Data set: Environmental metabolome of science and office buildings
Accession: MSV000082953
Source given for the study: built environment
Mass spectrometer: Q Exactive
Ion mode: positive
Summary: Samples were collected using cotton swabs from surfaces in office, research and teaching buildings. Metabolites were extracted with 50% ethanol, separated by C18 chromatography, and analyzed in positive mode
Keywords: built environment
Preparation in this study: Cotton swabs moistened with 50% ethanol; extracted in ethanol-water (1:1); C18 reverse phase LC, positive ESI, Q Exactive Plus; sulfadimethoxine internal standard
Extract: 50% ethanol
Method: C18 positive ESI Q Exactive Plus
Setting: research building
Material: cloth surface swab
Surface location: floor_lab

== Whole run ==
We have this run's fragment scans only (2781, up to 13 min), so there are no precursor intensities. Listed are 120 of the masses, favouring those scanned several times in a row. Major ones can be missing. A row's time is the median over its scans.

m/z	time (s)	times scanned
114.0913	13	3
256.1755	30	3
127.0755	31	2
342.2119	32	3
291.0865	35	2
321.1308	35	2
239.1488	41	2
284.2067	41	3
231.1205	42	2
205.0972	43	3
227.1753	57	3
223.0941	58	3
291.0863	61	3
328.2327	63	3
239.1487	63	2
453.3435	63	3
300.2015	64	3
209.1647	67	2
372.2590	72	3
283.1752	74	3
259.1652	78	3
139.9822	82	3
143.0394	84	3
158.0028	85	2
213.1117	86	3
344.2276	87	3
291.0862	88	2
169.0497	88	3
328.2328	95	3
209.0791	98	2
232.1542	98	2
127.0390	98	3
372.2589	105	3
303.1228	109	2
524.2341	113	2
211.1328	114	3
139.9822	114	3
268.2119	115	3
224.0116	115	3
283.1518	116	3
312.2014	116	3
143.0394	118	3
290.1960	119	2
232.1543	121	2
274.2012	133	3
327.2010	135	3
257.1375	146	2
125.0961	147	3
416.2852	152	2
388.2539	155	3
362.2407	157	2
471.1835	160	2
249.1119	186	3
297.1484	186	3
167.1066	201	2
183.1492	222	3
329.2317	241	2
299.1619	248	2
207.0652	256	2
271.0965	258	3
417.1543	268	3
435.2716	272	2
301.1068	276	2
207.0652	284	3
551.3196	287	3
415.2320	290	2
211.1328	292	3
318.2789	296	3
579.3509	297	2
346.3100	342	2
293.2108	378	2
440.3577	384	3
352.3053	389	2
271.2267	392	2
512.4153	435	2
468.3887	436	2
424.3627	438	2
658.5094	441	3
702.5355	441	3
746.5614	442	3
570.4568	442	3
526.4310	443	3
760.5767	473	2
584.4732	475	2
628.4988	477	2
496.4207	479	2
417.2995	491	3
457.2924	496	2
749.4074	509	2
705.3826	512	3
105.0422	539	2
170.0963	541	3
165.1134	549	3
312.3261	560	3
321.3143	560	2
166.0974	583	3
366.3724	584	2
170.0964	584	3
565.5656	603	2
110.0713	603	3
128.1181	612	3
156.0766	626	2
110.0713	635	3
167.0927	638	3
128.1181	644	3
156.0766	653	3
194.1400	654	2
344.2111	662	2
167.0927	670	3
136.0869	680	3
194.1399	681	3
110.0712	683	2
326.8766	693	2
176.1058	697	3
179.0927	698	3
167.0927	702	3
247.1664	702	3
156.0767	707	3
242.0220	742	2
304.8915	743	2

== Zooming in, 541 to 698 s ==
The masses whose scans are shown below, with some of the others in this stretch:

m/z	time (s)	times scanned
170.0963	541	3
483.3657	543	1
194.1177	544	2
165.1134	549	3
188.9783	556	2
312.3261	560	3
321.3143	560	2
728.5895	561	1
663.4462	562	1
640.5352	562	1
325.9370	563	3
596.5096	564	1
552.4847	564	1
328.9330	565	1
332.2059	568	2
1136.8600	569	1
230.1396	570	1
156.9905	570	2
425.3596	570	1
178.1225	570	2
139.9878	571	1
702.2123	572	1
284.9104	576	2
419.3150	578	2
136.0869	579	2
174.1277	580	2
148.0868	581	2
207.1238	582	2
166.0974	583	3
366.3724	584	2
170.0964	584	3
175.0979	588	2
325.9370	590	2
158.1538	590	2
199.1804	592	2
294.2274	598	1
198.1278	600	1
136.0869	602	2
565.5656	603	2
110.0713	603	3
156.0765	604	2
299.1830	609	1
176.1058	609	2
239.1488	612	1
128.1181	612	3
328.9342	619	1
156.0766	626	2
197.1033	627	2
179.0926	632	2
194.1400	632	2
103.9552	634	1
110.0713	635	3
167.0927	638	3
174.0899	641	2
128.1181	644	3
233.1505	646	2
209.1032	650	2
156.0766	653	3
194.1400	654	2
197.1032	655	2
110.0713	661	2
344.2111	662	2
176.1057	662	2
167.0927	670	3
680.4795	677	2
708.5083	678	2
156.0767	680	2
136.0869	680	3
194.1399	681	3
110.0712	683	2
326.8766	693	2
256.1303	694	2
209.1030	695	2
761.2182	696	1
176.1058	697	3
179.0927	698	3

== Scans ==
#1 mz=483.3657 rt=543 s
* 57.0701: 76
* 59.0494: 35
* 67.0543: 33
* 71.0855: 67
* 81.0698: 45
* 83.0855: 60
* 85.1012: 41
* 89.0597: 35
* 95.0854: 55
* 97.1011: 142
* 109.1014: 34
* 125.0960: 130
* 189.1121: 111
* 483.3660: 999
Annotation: Ion C26H52NaO6+, likely [M+Na]+ of C26H52O6; structure open. Confidence 0.91. Likely class: Fatty Acyls. Another ion of the same compound would help confirm this.
Peak formulas, by exact mass:
m/z 483.3660 C26H52NaO6+ precursor
m/z 189.1121 C9H17O4+
m/z 125.0960 C8H13O+
m/z 109.1014 C8H13+
m/z 97.1011 C7H13+
m/z 95.0854 C7H11+
m/z 85.1012 C6H13+
m/z 83.0855 C6H11+
m/z 81.0698 C6H9+
m/z 71.0855 C5H11+
m/z 67.0543 C5H7+
m/z 59.0494 C3H7O+
m/z 57.0701 C4H9+

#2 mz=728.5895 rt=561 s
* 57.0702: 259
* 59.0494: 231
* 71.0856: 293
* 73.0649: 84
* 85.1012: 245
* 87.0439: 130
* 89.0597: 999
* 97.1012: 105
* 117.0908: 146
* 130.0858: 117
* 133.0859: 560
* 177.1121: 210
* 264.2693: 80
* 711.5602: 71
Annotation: [M+NH4]+ of C38H78O11; a weak lead is CCCCCCCCCCCCCCCCCCOCCOCCOCCOCCOCCOCCOCCOCCOCCOCCO or something close to it. Confidence 0.67. Likely class: Organooxygen compounds.
Peak formulas, by exact mass:
m/z 711.5602 C38H79O11+
m/z 264.2693 C18H34N+
m/z 117.0908 C6H13O2+
m/z 97.1012 C7H13+
m/z 87.0439 C4H7O2+
m/z 85.1012 C6H13+
m/z 73.0649 C4H9O+
m/z 71.0856 C5H11+
m/z 59.0494 C3H7O+
m/z 57.0702 C4H9+

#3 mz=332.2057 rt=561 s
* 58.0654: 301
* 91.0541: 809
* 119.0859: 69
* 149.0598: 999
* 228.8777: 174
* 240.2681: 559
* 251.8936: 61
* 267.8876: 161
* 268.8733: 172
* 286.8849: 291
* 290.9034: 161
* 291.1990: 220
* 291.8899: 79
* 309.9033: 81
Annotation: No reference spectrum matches. No confident formula. By mass alone: 119.0859 C9H11+, 91.0541 C7H7+, 58.0654 C3H8N+. Possible markers: 91.0541 (benzyl or tropylium).

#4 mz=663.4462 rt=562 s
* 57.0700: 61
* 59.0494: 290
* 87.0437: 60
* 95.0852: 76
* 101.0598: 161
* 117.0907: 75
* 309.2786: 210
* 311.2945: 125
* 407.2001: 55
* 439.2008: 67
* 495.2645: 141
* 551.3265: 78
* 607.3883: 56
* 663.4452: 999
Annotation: Tentative composition C36H64NaO9+.
Peak formulas, by exact mass:
m/z 663.4452 C36H64NaO9+ precursor
m/z 311.2945 C20H39O2+
m/z 309.2786 C20H37O2+
m/z 117.0907 C6H13O2+
m/z 101.0598 C5H9O2+
m/z 95.0852 C7H11+
m/z 87.0437 C4H7O2+
m/z 59.0494 C3H7O+
m/z 57.0700 C4H9+

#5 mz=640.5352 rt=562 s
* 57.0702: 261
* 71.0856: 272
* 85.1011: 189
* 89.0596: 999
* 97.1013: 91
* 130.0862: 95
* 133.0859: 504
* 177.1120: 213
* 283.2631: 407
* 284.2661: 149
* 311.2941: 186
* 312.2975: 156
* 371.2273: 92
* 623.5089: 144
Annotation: [M+NH4]+ of C34H70O9; a weak lead is CCCCCCCCCCCCCCCCCCOCCOCCOCCOCCOCCOCCOCCOCCO or something close to it. Confidence 0.52.
Ranked candidates for C34H70O9 [M+NH4]+:
CCCCCCCCCCCCCCCCCCOCCOCCOCCOCCOCCOCCOCCOCCO (37%)
other (63%)
Peak formulas, by exact mass:
m/z 623.5089 C34H71O9+
m/z 371.2273 C16H35O9+
m/z 311.2941 C20H39O2+
m/z 283.2631 C18H35O2+
m/z 97.1013 C7H13+
m/z 85.1011 C6H13+
m/z 71.0856 C5H11+
m/z 57.0702 C4H9+

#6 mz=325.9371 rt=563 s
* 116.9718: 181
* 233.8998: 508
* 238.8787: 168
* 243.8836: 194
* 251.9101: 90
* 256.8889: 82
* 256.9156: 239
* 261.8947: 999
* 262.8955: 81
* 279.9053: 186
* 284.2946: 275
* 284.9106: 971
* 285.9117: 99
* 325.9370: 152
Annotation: Likely inorganic or metal-containing ion. Confidence 0.80.

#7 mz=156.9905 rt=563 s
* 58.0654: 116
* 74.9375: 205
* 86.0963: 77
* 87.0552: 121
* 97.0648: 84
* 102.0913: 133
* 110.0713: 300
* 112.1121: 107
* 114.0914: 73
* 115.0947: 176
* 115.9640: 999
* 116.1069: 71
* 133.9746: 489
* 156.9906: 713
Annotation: Likely inorganic or metal-containing ion. This scan alone may not settle the call. Confidence 0.78.

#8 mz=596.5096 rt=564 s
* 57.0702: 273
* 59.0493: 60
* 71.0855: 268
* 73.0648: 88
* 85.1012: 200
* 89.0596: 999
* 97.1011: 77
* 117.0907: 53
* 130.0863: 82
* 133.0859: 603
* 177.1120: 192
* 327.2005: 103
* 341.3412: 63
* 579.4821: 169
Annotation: [M+NH4]+ of C32H66O8; a weak lead is CCCCCCCCCCCCCCCCCCOCCOCCOCCOCCOCCOCCOCCO or something close to it. Confidence 0.51. Likely class: Organooxygen compounds.
Peak formulas, by exact mass:
m/z 579.4821 C32H67O8+
m/z 327.2005 C14H31O8+
m/z 117.0907 C6H13O2+
m/z 97.1011 C7H13+
m/z 85.1012 C6H13+
m/z 73.0648 C4H9O+
m/z 71.0855 C5H11+
m/z 59.0493 C3H7O+
m/z 57.0702 C4H9+

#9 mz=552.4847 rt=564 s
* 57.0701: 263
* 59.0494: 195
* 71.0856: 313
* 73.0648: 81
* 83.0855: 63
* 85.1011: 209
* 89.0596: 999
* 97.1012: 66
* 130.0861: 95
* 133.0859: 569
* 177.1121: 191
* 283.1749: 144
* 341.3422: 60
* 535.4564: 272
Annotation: [M+NH4]+ of C30H62O7; a weak lead is CCCCCCCCCCCCCCCCCCOCCOCCOCCOCCOCCOCCO or something close to it. Confidence 0.66.
Peak formulas, by exact mass:
m/z 535.4564 C30H63O7+
m/z 283.1749 C12H27O7+
m/z 97.1012 C7H13+
m/z 85.1011 C6H13+
m/z 83.0855 C6H11+
m/z 73.0648 C4H9O+
m/z 71.0856 C5H11+
m/z 59.0494 C3H7O+
m/z 57.0701 C4H9+

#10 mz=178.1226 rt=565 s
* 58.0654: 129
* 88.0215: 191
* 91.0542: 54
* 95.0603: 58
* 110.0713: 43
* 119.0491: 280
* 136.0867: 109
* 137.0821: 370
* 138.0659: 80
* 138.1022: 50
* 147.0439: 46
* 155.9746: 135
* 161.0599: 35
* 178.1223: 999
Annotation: Ion C11H16NO+, likely [M]+ of C11H16NO; structure open.

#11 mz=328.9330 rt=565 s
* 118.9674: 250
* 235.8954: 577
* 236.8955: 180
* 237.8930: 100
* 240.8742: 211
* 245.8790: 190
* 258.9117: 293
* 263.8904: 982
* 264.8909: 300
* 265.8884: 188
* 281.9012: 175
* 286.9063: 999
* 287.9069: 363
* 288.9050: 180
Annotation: Likely inorganic or metal-containing ion. Confidence 0.80.

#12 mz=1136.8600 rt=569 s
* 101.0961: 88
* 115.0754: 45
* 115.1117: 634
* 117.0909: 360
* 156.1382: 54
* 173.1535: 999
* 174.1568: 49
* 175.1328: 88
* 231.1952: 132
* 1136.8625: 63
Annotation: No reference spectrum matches. No confident formula. By mass alone: 173.1535 C10H21O2+, 156.1382 C9H18NO+, 117.0909 C6H13O2+, 115.1117 C7H15O+, 101.0961 C6H13O+.

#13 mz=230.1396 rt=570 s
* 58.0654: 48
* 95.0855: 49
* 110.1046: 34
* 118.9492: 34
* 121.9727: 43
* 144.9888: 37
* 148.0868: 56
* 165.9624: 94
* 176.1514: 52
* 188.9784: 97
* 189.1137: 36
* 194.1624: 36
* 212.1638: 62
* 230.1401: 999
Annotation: Ion formula C12H16N5+; adduct and structure open. This scan alone may not settle the call.

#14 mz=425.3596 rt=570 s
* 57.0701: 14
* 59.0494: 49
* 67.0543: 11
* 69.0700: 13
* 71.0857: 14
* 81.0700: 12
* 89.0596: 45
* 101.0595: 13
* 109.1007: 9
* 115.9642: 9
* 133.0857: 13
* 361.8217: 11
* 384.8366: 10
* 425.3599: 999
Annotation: Ion C24H50NaO4+, likely [M+Na]+ of C24H50O4; structure open. This scan alone may not settle the call. Confidence 0.75.
Peak formulas, by exact mass:
m/z 425.3599 C24H50NaO4+ precursor
m/z 109.1007 C8H13+
m/z 101.0595 C5H9O2+
m/z 81.0700 C6H9+
m/z 71.0857 C5H11+
m/z 69.0700 C5H9+
m/z 67.0543 C5H7+
m/z 59.0494 C3H7O+
m/z 57.0701 C4H9+

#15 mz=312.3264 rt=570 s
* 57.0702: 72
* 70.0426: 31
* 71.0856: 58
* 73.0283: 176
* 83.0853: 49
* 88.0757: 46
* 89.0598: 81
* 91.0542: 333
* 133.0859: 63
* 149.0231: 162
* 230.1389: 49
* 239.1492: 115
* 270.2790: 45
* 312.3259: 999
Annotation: Ion formula C20H42NO+; adduct and structure open. Possibly formed in the source.

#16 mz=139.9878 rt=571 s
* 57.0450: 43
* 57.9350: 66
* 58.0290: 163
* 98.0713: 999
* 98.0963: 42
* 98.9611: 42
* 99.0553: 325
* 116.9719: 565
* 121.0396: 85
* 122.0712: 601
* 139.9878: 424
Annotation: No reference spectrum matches. No confident formula.

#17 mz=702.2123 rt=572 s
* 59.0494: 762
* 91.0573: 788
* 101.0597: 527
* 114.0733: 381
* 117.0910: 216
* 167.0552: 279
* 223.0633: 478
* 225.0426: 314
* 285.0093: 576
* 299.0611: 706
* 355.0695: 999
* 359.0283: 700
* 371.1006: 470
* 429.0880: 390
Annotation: Likely siloxane background ion. Confidence 0.95.

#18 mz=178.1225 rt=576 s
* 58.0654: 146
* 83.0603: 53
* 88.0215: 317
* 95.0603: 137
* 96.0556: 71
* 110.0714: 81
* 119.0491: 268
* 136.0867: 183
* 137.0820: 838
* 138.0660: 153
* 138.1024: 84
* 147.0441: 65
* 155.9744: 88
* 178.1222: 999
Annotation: Tentative composition C11H16NO+.

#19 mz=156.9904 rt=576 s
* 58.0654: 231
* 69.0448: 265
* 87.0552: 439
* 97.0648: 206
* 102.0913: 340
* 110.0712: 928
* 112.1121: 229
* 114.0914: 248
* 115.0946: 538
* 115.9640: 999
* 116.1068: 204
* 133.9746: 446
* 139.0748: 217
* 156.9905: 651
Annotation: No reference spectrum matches. No confident formula.

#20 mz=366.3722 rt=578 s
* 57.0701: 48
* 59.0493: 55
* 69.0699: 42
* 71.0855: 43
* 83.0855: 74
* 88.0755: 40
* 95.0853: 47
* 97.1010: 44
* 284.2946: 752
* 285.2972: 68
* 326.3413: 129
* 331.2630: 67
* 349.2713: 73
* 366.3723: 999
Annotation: Ion C24H48NO+, likely [M+H]+ of C24H47NO; structure open. This scan alone may not settle the call. Confidence 0.71.
Peak formulas, by exact mass:
m/z 366.3723 C24H48NO+ precursor
m/z 326.3413 C21H44NO+
m/z 284.2946 C18H38NO+
m/z 97.1010 C7H13+
m/z 95.0853 C7H11+
m/z 88.0755 C4H10NO+
m/z 83.0855 C6H11+
m/z 71.0855 C5H11+
m/z 69.0699 C5H9+
m/z 59.0493 C3H7O+
m/z 57.0701 C4H9+

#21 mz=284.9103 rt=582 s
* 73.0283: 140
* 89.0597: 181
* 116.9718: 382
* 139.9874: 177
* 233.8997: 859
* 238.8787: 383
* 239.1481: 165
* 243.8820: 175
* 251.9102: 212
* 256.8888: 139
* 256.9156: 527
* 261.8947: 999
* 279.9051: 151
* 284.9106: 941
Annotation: Likely inorganic or metal-containing ion. Confidence 0.80.

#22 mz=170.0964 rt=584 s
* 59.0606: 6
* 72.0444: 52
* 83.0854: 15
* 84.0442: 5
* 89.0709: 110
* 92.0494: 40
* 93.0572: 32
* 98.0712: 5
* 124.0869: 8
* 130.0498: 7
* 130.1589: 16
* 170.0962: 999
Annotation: Ion formula C12H12N+; adduct and structure open. Possibly formed in the source.

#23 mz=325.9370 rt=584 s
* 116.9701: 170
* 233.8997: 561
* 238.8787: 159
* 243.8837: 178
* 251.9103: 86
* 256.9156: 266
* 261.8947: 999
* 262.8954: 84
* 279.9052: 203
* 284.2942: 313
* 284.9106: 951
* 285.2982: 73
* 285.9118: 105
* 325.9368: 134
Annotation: Likely inorganic or metal-containing ion. Confidence 0.80.

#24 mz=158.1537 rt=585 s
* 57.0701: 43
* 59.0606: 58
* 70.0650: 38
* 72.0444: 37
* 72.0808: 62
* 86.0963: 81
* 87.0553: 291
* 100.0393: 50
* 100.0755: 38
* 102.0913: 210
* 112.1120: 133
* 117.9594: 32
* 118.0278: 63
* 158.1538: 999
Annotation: Ion formula C9H20NO+; adduct and structure open. Possibly formed in the source. Confidence 1.00.
Peak formulas, by exact mass:
m/z 158.1538 C9H20NO+ precursor
m/z 112.1120 C7H14N+
m/z 102.0913 C5H12NO+
m/z 100.0755 C5H10NO+
m/z 86.0963 C5H12N+
m/z 72.0808 C4H10N+
m/z 72.0444 C3H6NO+
m/z 70.0650 C4H8N+
m/z 57.0701 C4H9+

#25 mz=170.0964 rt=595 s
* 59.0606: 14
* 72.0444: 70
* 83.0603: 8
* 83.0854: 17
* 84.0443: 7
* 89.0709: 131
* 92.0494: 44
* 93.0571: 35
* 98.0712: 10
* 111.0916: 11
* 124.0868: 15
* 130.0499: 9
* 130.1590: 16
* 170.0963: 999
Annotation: Tentative composition C12H12N+. Possibly formed in the source.

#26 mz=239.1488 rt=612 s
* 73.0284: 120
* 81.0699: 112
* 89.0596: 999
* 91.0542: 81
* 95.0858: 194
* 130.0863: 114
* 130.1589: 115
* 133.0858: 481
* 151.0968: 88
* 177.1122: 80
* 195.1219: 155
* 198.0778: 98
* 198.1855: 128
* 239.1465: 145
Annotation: pentaethylene glycol, OCCOCCOCCOCCOCCO; C10H22O6, [M+H]+. No standard was run. Confidence 0.90.
Ranked candidates for C10H22O6 [M+H]+:
pentaethylene glycol, OCCOCCOCCOCCOCCO (90%)
other (10%)
Peak formulas, by exact mass:
m/z 239.1465 C10H23O6+ precursor
m/z 195.1219 C8H19O5+
m/z 177.1122 C8H17O4+ (*CCOCCOCCOCCO)
m/z 151.0968 C6H15O4+ (*OCCOCCOCCO)
m/z 133.0858 C6H13O3+ (*CCOCCOCCO)
m/z 95.0858 C7H11+
m/z 91.0542 C7H7+
m/z 89.0596 C4H9O2+ (*CCOCCO)
m/z 81.0699 C6H9+
m/z 73.0284 C3H5O2+

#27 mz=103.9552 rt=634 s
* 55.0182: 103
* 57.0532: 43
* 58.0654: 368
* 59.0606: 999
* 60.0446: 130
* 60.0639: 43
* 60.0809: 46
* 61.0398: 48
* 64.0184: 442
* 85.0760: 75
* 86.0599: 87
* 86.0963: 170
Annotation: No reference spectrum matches. No confident formula.

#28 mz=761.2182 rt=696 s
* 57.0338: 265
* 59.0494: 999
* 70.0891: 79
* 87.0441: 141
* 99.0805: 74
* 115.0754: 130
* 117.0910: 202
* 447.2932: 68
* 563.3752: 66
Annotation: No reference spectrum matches. No confident formula. By mass alone: 117.0910 C6H13O2+, 115.0754 C6H11O2+, 99.0805 C6H11O+, 87.0441 C4H7O2+, 59.0494 C3H7O+, 57.0338 C3H5O+.

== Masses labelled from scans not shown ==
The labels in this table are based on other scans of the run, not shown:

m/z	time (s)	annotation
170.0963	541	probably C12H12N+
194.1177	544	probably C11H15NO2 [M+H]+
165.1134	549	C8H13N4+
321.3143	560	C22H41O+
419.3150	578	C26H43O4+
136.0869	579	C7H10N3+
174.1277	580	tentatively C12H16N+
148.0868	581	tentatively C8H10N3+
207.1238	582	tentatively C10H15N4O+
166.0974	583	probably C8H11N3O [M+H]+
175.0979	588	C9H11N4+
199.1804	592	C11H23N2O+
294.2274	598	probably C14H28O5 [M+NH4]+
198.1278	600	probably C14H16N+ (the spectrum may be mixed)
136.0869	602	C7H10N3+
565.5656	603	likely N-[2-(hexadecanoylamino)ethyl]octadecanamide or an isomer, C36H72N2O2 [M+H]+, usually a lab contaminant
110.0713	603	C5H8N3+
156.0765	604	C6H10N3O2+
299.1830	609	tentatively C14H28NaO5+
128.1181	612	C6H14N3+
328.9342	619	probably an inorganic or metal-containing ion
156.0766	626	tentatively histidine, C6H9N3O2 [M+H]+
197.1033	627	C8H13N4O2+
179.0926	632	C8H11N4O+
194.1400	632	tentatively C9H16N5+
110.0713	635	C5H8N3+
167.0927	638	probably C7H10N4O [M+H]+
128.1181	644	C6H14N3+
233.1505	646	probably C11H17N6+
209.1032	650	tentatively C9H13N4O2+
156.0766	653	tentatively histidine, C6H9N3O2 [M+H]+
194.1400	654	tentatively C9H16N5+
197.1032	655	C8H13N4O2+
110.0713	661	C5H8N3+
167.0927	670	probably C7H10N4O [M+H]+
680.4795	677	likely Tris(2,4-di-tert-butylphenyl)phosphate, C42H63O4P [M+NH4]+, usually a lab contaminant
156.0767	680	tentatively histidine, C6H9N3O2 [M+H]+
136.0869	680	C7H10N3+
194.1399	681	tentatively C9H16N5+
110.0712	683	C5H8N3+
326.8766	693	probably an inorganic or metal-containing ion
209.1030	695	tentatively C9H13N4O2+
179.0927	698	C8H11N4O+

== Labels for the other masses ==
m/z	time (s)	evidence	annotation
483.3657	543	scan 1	probably C26H52O6 [M+Na]+
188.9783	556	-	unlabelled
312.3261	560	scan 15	probably C20H42NO+
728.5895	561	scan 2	tentatively CCCCCCCCCCCCCCCCCCOCCOCCOCCOCCOCCOCCOCCOCCOCCOCCO or an isomer, C38H78O11 [M+NH4]+, usually a lab contaminant
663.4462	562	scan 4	tentatively C36H64NaO9+
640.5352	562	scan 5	tentatively CCCCCCCCCCCCCCCCCCOCCOCCOCCOCCOCCOCCOCCOCCO or an isomer, C34H70O9 [M+NH4]+, usually a lab contaminant
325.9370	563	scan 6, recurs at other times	probably an inorganic or metal-containing ion (perhaps background, or a peak's tail)
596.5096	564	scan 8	tentatively CCCCCCCCCCCCCCCCCCOCCOCCOCCOCCOCCOCCOCCO or an isomer, C32H66O8 [M+NH4]+, usually a lab contaminant
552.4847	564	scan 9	tentatively CCCCCCCCCCCCCCCCCCOCCOCCOCCOCCOCCOCCO or an isomer, C30H62O7 [M+NH4]+, usually a lab contaminant
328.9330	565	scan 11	probably an inorganic or metal-containing ion
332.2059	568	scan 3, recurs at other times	unlabelled (perhaps background, or a peak's tail)
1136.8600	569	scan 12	unlabelled
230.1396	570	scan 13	probably C12H16N5+
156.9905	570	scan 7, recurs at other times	probably an inorganic or metal-containing ion (perhaps background, or a peak's tail)
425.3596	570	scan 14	probably C24H50O4 [M+Na]+
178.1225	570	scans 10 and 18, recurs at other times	probably C11H16NO [M]+ (perhaps background, or a peak's tail)
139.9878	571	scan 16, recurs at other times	unlabelled (perhaps background, or a peak's tail)
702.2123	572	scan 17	probably a siloxane background ion
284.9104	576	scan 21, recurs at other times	probably an inorganic or metal-containing ion (perhaps background, or a peak's tail)
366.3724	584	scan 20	probably C24H47NO [M+H]+
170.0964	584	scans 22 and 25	probably C12H12N+
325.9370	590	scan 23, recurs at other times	probably an inorganic or metal-containing ion (perhaps background, or a peak's tail)
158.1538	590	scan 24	C9H20NO+
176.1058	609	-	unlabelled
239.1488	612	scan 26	pentaethylene glycol, C10H22O6 [M+H]+, usually a lab contaminant
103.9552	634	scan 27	unlabelled
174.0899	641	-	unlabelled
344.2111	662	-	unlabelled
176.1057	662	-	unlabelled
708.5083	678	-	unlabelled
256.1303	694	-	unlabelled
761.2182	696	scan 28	unlabelled
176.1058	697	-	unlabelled